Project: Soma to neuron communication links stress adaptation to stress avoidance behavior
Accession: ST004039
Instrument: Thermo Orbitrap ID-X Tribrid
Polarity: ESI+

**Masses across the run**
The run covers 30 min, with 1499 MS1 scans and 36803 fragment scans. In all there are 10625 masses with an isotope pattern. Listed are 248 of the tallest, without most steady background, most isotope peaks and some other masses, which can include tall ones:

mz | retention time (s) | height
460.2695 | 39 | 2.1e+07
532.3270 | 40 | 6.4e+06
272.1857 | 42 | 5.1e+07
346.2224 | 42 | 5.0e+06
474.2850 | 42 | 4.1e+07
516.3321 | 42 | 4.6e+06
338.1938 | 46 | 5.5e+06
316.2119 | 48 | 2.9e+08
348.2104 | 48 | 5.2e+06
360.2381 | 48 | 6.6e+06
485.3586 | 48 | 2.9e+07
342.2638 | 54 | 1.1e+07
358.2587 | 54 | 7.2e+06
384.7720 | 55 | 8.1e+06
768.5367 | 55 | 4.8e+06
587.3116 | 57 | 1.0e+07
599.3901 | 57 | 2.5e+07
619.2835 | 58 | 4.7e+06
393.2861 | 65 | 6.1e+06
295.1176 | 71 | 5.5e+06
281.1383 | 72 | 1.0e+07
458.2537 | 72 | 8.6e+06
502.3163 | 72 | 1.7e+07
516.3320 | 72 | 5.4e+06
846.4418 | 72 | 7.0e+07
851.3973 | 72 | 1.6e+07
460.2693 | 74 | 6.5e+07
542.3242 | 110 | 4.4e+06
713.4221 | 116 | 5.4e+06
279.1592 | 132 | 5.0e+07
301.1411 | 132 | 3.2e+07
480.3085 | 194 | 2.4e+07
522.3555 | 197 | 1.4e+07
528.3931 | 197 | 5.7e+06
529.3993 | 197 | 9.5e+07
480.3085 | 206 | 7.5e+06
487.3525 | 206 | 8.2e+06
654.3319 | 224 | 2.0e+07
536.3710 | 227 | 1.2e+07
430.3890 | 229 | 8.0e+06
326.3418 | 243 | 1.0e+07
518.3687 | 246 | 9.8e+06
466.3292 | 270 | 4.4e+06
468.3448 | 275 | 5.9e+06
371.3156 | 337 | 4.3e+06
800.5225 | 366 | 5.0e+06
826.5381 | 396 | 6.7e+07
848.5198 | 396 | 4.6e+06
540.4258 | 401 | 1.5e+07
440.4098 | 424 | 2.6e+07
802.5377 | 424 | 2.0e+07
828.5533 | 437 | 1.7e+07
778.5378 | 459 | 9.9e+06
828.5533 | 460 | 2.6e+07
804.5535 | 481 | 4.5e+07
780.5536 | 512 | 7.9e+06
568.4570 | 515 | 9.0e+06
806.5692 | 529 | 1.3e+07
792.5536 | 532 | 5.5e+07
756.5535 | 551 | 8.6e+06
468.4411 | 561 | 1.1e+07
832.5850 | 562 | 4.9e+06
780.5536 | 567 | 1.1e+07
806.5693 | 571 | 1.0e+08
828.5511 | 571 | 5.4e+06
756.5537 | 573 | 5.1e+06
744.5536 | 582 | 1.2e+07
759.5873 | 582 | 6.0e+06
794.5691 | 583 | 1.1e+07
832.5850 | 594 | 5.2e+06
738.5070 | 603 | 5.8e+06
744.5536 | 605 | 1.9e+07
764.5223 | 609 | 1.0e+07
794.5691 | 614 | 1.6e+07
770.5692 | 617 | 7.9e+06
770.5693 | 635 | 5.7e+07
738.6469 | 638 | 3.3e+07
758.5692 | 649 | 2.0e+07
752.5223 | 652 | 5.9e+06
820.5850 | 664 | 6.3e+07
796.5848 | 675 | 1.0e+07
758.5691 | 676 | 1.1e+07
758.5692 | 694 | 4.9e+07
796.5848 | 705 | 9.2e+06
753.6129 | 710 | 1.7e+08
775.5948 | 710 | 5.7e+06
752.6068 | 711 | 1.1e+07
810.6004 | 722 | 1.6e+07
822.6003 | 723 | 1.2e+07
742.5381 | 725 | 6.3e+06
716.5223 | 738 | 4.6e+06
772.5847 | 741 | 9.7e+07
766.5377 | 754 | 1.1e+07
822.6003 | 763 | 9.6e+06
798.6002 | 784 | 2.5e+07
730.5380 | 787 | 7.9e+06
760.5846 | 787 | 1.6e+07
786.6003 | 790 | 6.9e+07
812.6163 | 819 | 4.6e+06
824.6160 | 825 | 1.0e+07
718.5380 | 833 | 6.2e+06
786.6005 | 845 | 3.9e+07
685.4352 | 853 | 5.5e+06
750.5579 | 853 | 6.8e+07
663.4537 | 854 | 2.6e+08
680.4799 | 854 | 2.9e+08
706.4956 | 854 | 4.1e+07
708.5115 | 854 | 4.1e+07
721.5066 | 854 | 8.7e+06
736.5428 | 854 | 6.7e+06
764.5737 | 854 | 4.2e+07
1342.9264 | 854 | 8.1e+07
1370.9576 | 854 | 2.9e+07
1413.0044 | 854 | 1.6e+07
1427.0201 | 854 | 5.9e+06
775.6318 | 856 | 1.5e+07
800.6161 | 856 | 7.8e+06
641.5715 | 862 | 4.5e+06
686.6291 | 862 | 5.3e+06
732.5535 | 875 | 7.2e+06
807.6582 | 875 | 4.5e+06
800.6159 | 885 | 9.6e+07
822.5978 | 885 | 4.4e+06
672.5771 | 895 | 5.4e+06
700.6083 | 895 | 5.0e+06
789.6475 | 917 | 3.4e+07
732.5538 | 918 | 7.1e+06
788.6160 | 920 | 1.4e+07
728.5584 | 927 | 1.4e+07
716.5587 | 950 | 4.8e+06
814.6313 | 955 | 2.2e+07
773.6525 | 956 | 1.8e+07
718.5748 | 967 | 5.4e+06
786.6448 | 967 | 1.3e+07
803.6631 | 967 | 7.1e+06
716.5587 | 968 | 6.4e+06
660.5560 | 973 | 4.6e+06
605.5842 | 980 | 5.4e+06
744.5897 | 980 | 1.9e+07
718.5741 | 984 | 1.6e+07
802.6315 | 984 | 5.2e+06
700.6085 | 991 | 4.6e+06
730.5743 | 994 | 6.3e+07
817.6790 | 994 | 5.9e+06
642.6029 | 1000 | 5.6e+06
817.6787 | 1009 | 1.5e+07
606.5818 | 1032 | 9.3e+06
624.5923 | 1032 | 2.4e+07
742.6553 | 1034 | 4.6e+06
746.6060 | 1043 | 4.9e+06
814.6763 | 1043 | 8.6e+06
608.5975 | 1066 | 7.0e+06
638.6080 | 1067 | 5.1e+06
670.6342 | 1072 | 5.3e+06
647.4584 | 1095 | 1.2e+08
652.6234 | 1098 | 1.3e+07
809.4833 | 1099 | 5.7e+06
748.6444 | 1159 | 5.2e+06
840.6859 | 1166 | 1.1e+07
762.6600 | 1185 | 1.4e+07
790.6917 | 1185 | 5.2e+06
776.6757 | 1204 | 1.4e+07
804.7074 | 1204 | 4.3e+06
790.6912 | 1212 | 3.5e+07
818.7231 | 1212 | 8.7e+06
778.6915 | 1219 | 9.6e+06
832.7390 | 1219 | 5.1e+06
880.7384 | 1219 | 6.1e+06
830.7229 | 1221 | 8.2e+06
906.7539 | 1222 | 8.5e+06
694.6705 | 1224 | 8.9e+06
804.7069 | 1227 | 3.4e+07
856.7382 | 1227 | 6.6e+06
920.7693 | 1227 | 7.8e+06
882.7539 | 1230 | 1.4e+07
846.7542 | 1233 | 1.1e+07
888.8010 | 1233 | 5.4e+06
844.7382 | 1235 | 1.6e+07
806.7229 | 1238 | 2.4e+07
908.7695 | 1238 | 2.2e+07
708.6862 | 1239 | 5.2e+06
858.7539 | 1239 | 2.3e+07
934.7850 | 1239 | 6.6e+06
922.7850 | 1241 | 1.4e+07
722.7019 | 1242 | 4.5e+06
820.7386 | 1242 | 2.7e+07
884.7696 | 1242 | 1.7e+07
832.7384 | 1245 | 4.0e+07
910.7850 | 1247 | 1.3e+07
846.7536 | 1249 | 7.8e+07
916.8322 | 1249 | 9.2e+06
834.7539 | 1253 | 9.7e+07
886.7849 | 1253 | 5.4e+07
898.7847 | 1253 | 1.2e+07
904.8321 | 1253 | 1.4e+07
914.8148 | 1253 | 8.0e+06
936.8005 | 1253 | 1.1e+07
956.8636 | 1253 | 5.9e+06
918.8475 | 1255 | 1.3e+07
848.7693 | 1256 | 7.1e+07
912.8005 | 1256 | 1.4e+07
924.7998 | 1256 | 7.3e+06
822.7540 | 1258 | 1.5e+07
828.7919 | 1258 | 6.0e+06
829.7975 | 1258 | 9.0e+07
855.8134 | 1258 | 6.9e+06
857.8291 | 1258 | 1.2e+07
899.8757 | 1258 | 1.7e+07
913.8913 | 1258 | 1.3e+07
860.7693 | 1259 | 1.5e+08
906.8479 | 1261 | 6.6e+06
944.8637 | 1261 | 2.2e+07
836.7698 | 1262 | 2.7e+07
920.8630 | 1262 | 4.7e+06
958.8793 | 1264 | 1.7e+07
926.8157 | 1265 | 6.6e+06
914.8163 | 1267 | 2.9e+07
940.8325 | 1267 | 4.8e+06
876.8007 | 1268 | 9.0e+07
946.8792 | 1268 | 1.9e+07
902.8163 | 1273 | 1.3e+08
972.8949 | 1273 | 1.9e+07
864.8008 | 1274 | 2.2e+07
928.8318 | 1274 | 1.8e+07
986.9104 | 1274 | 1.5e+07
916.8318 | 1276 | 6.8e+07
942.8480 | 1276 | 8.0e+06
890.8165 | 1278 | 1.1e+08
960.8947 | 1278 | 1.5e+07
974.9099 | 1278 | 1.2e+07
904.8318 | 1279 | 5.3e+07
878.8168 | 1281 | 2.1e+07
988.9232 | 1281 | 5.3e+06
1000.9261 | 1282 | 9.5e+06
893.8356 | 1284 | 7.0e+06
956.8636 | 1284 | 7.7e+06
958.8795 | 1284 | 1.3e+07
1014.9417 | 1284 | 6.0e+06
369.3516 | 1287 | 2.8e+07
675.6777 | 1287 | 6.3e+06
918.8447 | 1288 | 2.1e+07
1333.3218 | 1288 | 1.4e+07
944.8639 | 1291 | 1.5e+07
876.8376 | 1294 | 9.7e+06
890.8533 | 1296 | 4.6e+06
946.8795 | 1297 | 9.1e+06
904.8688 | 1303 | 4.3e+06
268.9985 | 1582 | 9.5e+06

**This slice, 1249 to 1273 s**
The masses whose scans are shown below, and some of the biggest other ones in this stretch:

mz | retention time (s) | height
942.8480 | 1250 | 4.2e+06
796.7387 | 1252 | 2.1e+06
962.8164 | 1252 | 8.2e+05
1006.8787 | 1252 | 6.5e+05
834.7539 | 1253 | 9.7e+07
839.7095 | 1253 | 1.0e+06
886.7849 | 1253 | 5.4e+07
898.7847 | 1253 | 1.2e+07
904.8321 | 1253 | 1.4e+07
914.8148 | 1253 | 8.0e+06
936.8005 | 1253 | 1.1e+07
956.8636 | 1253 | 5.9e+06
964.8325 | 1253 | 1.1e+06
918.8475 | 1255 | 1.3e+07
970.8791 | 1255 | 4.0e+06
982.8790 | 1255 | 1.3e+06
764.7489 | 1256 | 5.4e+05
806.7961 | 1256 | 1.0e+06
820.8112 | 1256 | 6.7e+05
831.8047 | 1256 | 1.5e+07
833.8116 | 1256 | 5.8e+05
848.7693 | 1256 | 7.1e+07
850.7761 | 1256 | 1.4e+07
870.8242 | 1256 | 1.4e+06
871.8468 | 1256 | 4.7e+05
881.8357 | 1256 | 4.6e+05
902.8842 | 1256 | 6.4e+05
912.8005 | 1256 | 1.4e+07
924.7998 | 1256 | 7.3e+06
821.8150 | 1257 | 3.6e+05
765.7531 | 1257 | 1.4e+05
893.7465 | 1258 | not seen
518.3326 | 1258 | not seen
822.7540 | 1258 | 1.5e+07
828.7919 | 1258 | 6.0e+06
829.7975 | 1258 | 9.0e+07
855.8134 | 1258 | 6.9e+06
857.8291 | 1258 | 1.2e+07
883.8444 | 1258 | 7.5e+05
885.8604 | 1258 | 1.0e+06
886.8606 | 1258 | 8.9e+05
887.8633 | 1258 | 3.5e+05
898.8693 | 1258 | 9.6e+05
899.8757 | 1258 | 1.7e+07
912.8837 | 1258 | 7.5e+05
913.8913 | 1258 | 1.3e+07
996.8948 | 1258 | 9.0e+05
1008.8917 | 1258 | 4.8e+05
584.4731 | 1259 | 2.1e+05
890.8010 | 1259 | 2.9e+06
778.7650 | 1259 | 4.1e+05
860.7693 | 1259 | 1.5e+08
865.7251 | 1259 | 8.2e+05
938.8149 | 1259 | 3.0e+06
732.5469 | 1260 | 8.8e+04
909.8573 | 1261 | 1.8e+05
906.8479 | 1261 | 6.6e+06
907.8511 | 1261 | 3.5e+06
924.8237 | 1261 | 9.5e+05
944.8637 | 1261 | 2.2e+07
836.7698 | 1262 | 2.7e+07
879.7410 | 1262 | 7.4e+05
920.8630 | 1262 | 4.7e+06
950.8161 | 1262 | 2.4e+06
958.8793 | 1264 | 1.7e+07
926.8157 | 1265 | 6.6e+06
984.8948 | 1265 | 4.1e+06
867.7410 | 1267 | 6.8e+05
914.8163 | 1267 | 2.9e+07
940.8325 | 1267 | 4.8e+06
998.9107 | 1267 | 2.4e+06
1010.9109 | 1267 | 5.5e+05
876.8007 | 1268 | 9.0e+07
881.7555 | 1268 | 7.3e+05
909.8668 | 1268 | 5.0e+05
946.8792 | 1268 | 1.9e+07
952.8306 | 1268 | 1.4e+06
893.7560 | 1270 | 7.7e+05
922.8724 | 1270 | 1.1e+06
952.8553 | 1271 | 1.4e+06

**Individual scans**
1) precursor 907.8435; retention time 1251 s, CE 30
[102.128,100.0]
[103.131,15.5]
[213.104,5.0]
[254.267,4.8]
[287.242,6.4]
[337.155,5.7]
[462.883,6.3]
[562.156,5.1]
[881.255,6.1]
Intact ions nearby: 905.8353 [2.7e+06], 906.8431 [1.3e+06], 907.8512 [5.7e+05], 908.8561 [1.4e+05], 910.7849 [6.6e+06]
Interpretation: Ion formula C56H111N2O6+; adduct and structure open. Another ion of the same compound would help confirm this.
Peak assignments: 102.128 C6H16N+

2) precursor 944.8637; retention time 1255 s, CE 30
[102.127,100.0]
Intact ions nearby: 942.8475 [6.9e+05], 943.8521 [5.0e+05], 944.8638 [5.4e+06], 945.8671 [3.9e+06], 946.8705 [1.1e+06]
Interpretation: Ion formula probably C60H114NO6+.

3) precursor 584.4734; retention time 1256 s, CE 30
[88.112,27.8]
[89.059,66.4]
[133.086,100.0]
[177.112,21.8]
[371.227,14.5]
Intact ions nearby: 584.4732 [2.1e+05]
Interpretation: Ion formula C30H66NO9+; adduct and structure open.
Peak assignments: 371.227 C16H35O9+; 177.112 C8H17O4+; 133.086 C6H13O3+; 89.059 C4H9O2+

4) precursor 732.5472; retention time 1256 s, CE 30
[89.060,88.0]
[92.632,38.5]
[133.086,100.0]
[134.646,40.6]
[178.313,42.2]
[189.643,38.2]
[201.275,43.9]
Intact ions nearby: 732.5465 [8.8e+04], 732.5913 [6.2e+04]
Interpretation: C36H78NO13+; most likely C36H74O13 as [M+NH4]+. No structure assigned. Much of the strong signal is not assigned to this ion.

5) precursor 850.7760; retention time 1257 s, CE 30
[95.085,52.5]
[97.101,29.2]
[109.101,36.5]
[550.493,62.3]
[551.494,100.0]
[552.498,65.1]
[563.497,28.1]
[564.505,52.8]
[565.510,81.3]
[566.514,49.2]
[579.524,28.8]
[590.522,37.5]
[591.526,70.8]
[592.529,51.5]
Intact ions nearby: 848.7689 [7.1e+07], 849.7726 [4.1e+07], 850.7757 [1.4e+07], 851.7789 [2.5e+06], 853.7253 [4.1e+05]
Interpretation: Ion formula C53H102NO6+; adduct and structure open. The selected precursor is its M+2 isotope peak.

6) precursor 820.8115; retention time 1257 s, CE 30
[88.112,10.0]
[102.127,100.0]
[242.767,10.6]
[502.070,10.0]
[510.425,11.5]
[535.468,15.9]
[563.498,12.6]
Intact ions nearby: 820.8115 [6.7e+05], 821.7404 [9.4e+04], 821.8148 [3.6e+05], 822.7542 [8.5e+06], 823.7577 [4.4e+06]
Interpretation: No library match. Formula: undetermined. Small ions: 102.127 C6H16N+, 88.112 C5H14N+.

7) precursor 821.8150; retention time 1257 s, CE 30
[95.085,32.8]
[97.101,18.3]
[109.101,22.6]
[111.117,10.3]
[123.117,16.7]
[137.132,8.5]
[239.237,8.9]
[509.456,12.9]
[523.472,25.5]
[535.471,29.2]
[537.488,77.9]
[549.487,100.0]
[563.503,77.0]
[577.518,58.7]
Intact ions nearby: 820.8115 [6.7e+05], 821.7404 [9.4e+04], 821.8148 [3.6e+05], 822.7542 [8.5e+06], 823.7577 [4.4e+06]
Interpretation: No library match. Formula: undetermined. Small ions: 137.132 C10H17+, 123.117 C9H15+, 111.117 C8H15+, 109.101 C8H13+, 97.101 C7H13+, 95.085 C7H11+.

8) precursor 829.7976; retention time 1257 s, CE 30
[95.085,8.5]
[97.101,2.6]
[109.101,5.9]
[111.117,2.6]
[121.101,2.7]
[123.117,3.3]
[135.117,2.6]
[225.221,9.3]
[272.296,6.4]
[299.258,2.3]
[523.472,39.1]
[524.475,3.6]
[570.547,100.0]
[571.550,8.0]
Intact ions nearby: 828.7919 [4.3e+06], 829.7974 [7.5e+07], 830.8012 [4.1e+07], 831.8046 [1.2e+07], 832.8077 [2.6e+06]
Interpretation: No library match. Formula: undetermined. Small ions: 109.101 C8H13+, 95.085 C7H11+.

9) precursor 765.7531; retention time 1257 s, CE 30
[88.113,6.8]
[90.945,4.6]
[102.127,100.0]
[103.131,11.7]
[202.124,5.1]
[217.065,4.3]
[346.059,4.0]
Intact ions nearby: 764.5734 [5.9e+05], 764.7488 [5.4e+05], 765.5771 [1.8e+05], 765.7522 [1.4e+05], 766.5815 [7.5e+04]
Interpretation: Ion formula probably C49H98NO4+. The selected precursor is its M+1 isotope peak. The spectrum may be mixed.

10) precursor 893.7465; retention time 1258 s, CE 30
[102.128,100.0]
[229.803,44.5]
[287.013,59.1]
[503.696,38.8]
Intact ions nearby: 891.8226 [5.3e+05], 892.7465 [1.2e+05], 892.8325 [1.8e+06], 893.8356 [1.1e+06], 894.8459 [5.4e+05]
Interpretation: Ion formula probably C56H100NaO6+. The selected precursor is its M+2 isotope peak.

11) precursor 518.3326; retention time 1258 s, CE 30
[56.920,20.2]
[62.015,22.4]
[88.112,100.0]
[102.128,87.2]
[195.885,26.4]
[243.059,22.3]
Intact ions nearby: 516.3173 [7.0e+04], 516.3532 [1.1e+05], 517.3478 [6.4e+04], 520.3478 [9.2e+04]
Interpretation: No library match. Formula candidates: C26H48NO9+, score 0.50. Assuming C26H48NO9+: peaks explained: 102.128 C6H16N+, 88.112 C5H14N+.

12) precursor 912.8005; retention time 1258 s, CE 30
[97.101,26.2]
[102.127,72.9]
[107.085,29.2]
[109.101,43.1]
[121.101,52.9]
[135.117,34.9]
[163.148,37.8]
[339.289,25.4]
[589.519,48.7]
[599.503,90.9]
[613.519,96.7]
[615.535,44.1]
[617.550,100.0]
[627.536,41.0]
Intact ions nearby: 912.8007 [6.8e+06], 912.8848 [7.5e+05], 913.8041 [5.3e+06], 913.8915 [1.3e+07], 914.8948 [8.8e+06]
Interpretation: Ion formula C58H106NO6+; adduct and structure open.
Peak assignments: 617.550 C40H73O4+; 615.535 C40H71O4+; 613.519 C40H69O4+; 599.503 C39H67O4+; 589.519 C38H69O4+; 339.289 C21H39O3+; 163.148 C12H19+; 135.117 C10H15+; 121.101 C9H13+; 109.101 C8H13+; 107.085 C8H11+; 97.101 C7H13+

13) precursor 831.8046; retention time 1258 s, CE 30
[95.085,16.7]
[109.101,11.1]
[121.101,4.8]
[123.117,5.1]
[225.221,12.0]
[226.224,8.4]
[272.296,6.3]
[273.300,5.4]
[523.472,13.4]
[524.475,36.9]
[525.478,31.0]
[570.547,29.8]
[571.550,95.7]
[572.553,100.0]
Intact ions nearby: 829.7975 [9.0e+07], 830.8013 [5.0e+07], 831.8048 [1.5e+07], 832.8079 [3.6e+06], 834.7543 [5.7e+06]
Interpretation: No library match. Formula: undetermined. Small ions: 123.117 C9H15+, 109.101 C8H13+, 95.085 C7H11+.

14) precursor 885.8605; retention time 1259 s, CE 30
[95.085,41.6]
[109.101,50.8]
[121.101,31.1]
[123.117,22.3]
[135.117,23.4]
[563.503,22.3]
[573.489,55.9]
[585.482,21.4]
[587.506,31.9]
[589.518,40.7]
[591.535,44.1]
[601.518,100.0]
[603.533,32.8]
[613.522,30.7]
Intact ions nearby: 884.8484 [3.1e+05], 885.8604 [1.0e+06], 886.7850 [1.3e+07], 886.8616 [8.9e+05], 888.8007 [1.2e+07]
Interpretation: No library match. Formula: undetermined. Small ions: 123.117 C9H15+, 121.101 C9H13+, 109.101 C8H13+, 95.085 C7H11+.

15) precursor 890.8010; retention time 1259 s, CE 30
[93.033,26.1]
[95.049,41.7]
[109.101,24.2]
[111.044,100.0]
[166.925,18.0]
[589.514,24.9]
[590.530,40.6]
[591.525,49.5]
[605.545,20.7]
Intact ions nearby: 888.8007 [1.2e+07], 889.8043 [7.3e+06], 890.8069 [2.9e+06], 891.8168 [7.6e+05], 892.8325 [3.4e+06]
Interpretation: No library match. Formula: undetermined. Small ions: 111.044 C6H7O2+, 109.101 C8H13+, 95.049 C6H7O+, 93.033 C6H5O+.

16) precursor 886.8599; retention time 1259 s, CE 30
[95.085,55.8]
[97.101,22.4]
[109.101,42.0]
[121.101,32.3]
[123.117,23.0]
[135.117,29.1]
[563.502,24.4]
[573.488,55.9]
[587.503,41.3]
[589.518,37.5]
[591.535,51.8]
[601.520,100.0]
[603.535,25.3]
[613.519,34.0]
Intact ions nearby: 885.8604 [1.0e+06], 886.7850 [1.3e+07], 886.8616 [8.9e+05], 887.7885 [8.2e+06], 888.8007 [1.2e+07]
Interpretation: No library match. Formula: undetermined. Small ions: 135.117 C10H15+, 123.117 C9H15+, 121.101 C9H13+, 109.101 C8H13+, 97.101 C7H13+, 95.085 C7H11+. The spectrum may be mixed.

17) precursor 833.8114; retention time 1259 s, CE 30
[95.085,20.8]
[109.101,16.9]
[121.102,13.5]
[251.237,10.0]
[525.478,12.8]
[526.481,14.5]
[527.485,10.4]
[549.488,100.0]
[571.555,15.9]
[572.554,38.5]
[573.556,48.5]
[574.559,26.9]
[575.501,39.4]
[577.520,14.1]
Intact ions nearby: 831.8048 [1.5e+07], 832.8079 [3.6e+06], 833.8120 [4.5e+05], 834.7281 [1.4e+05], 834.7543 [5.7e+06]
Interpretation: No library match. Formula: undetermined. Small ions: 109.101 C8H13+, 95.085 C7H11+.

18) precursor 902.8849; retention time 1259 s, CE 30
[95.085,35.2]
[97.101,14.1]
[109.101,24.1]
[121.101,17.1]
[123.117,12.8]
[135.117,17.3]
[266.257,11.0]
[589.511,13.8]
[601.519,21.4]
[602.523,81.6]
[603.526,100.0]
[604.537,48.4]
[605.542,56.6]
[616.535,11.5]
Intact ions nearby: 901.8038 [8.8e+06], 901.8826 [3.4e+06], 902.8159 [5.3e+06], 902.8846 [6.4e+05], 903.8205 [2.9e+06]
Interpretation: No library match. Formula: undetermined. Small ions: 135.117 C10H15+, 123.117 C9H15+, 121.101 C9H13+, 109.101 C8H13+, 97.101 C7H13+, 95.085 C7H11+. The spectrum may be mixed.

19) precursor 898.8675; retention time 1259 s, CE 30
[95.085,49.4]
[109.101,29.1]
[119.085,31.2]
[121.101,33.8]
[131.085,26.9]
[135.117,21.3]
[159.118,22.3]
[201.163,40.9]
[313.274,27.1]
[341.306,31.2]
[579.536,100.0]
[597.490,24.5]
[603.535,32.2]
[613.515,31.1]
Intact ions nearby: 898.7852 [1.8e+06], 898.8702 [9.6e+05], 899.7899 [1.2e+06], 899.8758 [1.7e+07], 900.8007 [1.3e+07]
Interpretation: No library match. Formula: undetermined. Small ions: 131.085 C10H11+, 121.101 C9H13+, 119.085 C9H11+, 109.101 C8H13+, 95.085 C7H11+. The spectrum may be mixed.

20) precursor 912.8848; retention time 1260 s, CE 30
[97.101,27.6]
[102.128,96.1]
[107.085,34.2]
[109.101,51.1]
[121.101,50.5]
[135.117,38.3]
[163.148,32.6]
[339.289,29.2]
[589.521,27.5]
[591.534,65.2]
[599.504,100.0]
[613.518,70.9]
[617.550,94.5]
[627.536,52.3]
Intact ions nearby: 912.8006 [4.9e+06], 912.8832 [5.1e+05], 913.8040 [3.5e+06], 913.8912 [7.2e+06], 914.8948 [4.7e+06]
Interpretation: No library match. Formula: undetermined. Small ions: 163.148 C12H19+, 135.117 C10H15+, 121.101 C9H13+, 109.101 C8H13+, 107.085 C8H11+, 102.128 C6H16N+, 97.101 C7H13+. The spectrum may be mixed.

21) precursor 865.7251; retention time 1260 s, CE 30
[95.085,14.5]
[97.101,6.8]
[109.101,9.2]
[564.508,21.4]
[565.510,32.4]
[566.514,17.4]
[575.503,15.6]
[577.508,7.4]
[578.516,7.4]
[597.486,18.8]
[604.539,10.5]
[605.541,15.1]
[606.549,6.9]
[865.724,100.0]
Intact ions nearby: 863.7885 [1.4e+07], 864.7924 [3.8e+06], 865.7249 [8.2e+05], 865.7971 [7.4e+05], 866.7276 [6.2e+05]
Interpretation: Ion formula probably C54H98NaO6+. A better scan would help confirm this.
Peak assignments: 865.724 C54H98NaO6+ (precursor); 597.486 C39H65O4+; 575.503 C37H67O4+; 109.101 C8H13+; 97.101 C7H13+; 95.085 C7H11+

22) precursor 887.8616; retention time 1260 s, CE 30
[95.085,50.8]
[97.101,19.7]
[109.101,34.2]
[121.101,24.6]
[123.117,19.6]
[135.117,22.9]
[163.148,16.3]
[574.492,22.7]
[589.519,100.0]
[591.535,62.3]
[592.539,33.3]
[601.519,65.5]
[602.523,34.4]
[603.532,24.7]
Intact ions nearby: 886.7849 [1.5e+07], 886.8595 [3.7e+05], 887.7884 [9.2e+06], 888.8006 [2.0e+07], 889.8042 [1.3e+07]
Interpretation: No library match. Formula: undetermined. Small ions: 163.148 C12H19+, 135.117 C10H15+, 123.117 C9H15+, 121.101 C9H13+, 109.101 C8H13+, 97.101 C7H13+, 95.085 C7H11+. The spectrum may be mixed.

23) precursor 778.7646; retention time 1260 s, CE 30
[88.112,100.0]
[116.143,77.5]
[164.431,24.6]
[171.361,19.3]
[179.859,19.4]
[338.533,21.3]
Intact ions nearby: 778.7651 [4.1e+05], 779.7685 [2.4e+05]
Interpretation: Ion formula probably C50H100NO4+.

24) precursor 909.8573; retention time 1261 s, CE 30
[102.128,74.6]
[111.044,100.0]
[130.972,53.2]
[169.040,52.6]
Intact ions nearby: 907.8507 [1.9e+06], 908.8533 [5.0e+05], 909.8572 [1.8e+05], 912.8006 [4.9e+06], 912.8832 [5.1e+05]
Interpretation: Ion formula probably C56H113N2O6+. Another ion of the same compound would help confirm this.
Peak assignments: 111.044 C6H7O2+; 102.128 C6H16N+

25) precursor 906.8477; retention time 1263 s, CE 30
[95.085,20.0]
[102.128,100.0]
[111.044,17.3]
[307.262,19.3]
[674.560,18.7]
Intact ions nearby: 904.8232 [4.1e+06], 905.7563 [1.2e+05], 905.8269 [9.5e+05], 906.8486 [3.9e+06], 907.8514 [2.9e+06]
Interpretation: Ion formula C57H112NO6+; adduct and structure open.
Peak assignments: 307.262 C20H35O2+; 111.044 C6H7O2+; 102.128 C6H16N+; 95.085 C7H11+

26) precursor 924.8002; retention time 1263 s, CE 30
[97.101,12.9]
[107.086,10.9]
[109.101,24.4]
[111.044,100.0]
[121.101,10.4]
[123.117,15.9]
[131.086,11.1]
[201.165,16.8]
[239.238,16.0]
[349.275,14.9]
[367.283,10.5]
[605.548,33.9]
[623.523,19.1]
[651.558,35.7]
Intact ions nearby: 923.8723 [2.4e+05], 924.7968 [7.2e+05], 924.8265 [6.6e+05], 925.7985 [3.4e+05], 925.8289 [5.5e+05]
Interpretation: Ion formula C59H106NO6+; adduct and structure open.
Peak assignments: 651.558 C43H73NO3+•; 623.523 C38H71O6+; 605.548 C39H73O4+; 367.283 C22H39O4+; 349.275 C25H35N+•; 239.238 C16H31O+; 131.086 C10H11+; 123.117 C9H15+; 121.101 C9H13+; 111.044 C6H7O2+; 109.101 C8H13+; 107.086 C8H11+; 97.101 C7H13+

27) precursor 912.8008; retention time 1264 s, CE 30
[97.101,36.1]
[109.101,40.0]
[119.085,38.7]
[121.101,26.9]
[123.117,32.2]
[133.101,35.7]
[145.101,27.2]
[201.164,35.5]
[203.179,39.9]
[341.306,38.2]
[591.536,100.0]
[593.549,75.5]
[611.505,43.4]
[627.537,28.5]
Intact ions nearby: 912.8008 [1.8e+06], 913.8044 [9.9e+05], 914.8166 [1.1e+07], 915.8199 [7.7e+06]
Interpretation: Ion formula C58H106NO6+; adduct and structure open.
Peak assignments: 593.549 C38H73O4+; 591.536 C41H69NO+•; 203.179 C15H23+; 201.164 C15H21+; 145.101 C11H13+; 133.101 C10H13+; 123.117 C9H15+; 121.101 C9H13+; 119.085 C9H11+; 109.101 C8H13+; 97.101 C7H13+

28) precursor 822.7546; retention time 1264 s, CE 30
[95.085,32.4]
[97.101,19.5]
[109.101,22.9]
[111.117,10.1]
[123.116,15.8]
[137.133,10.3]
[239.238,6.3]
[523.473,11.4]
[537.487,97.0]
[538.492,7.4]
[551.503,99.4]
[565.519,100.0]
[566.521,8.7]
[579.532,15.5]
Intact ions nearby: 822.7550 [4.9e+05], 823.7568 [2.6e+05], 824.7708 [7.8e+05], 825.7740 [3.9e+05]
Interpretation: Ion formula probably C51H100NO6+.
Peak assignments: 565.519 C36H69O4+; 551.503 C35H67O4+; 537.487 C34H65O4+; 137.133 C10H17+; 123.116 C9H15+; 111.117 C8H15+; 109.101 C8H13+; 97.101 C7H13+; 95.085 C7H11+

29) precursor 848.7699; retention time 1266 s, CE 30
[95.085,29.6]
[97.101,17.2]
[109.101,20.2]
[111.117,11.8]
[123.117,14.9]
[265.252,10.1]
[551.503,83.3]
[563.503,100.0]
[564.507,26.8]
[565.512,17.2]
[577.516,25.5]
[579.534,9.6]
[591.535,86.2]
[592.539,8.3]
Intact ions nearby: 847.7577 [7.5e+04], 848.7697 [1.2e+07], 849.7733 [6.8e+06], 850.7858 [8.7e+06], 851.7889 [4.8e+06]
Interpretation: C53H102NO6+; most likely C53H98O6 as [M+NH4]+. No structure assigned.
Peak assignments: 591.535 C38H71O4+; 579.534 C37H71O4+; 563.503 C36H67O4+; 551.503 C35H67O4+; 265.252 C18H33O+; 123.117 C9H15+; 111.117 C8H15+; 109.101 C8H13+; 97.101 C7H13+; 95.085 C7H11+

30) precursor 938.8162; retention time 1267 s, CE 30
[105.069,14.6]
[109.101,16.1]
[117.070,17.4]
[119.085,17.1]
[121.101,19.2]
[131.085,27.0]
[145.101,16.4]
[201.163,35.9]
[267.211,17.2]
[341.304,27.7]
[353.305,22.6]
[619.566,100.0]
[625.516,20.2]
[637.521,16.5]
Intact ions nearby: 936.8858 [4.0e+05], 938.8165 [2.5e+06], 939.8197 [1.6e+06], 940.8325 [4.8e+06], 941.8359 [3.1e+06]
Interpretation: C60H108NO6+; most likely C60H104O6 as [M+NH4]+. No structure assigned. Likely class: Glycerolipids.
Peak assignments: 625.516 C41H69O4+; 619.566 C40H75O4+; 353.305 C22H41O3+; 341.304 C21H41O3+; 267.211 C20H27+; 201.163 C15H21+; 145.101 C11H13+; 131.085 C10H11+; 121.101 C9H13+; 119.085 C9H11+; 117.070 C9H9+; 109.101 C8H13+; 105.069 C8H9+

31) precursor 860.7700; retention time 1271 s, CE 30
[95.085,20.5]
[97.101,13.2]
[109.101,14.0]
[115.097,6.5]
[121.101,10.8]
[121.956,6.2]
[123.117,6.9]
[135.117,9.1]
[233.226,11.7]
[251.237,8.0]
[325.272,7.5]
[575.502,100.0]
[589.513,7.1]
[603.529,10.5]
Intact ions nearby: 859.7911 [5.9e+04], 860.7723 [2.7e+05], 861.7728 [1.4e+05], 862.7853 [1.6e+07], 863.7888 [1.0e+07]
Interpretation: Level 3: TG 51:3 | C54H98O6 | [M+NH4]+.
Peak assignments: 575.502 C37H67O4+; 251.237 C17H31O+; 233.226 C17H29+; 135.117 C10H15+; 123.117 C9H15+; 121.101 C9H13+; 109.101 C8H13+; 97.101 C7H13+; 95.085 C7H11+

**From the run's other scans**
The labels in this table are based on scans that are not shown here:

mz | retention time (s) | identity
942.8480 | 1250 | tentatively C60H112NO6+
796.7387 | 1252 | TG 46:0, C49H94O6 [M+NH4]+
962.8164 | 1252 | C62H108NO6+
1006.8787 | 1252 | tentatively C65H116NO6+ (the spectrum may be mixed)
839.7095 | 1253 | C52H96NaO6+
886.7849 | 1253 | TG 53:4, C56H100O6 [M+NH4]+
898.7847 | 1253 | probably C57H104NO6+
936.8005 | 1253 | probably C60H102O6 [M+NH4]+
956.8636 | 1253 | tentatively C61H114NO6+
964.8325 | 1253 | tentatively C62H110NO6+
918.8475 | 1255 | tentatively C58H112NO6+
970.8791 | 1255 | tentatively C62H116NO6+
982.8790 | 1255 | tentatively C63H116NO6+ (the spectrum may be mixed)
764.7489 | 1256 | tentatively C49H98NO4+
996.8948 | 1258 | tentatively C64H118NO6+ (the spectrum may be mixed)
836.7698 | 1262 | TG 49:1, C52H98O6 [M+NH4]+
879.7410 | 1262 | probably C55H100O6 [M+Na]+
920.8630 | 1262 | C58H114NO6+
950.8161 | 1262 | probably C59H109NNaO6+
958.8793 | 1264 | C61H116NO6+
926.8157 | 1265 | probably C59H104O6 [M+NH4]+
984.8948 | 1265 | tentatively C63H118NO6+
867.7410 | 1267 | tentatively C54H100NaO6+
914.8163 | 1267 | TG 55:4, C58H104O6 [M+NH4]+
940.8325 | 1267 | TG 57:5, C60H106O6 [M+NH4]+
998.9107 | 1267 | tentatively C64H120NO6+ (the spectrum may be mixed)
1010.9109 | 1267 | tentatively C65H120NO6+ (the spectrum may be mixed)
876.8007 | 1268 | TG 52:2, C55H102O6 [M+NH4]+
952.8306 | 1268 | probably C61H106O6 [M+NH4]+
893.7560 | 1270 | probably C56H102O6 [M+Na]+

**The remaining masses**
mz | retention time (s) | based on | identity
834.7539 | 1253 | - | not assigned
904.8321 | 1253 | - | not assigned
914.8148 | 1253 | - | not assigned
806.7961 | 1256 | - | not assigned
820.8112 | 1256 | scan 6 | not assigned
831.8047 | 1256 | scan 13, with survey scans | probably an isotope peak of 829.7975
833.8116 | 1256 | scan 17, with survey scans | probably an isotope peak of 829.7975
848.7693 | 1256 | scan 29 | probably C53H98O6 [M+NH4]+
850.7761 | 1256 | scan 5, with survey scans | probably an isotope peak of 848.7693
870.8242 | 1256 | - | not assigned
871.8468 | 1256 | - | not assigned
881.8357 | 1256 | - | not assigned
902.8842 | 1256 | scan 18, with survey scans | probably an isotope peak of 899.8757
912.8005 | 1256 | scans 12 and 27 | C58H106NO6+
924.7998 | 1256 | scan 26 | C59H106NO6+
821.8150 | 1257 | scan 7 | not assigned
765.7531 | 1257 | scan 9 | perhaps an isotope peak of C49H98NO4+
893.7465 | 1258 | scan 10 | perhaps an isotope peak of C56H100NaO6+ (not in the survey scan, so doubtful)
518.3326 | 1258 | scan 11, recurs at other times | not assigned (perhaps background, or a peak's tail)
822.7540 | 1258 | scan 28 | tentatively C51H100NO6+
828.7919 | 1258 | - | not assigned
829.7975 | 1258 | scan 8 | not assigned
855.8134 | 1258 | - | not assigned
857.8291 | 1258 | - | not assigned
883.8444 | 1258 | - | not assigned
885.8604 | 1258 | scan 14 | not assigned
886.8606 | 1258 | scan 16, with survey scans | probably an isotope peak of 885.8604
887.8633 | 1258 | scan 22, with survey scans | probably an isotope peak of 885.8604
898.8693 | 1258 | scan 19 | not assigned
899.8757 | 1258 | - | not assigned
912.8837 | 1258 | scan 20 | not assigned
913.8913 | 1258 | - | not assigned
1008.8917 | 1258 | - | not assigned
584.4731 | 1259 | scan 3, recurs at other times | C30H66NO9+ (perhaps background, or a peak's tail)
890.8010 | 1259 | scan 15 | not assigned
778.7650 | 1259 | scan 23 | tentatively C50H100NO4+
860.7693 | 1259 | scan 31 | TG 51:3, C54H98O6 [M+NH4]+
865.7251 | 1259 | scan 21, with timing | probably [M+Na]+ of the molecule that gives 860.7693 (TG 51:3)
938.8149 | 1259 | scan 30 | probably C60H104O6 [M+NH4]+
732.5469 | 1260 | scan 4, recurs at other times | probably C36H74O13 [M+NH4]+ (the spectrum may be mixed) (perhaps background, or a peak's tail)
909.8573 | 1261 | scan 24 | tentatively C56H113N2O6+
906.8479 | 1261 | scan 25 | C57H112NO6+
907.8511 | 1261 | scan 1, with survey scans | probably an isotope peak of 906.8479, and not the ion that its scan alone suggests
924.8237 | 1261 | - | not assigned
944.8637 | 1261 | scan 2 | tentatively C60H114NO6+
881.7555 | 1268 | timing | probably [M+Na]+ of the molecule that gives 876.8007 (TG 52:2)
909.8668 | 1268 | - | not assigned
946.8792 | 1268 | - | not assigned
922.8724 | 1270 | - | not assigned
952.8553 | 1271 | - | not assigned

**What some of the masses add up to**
- At 1259 s, 2 masses probably come from one molecule, TG 51:3 (C54H98O6): 860.7693 [M+NH4]+ and 865.7251 [M+Na]+.
- At 1268 s, 2 masses probably come from one molecule, TG 52:2 (C55H102O6): 876.8007 [M+NH4]+ and 881.7555 [M+Na]+.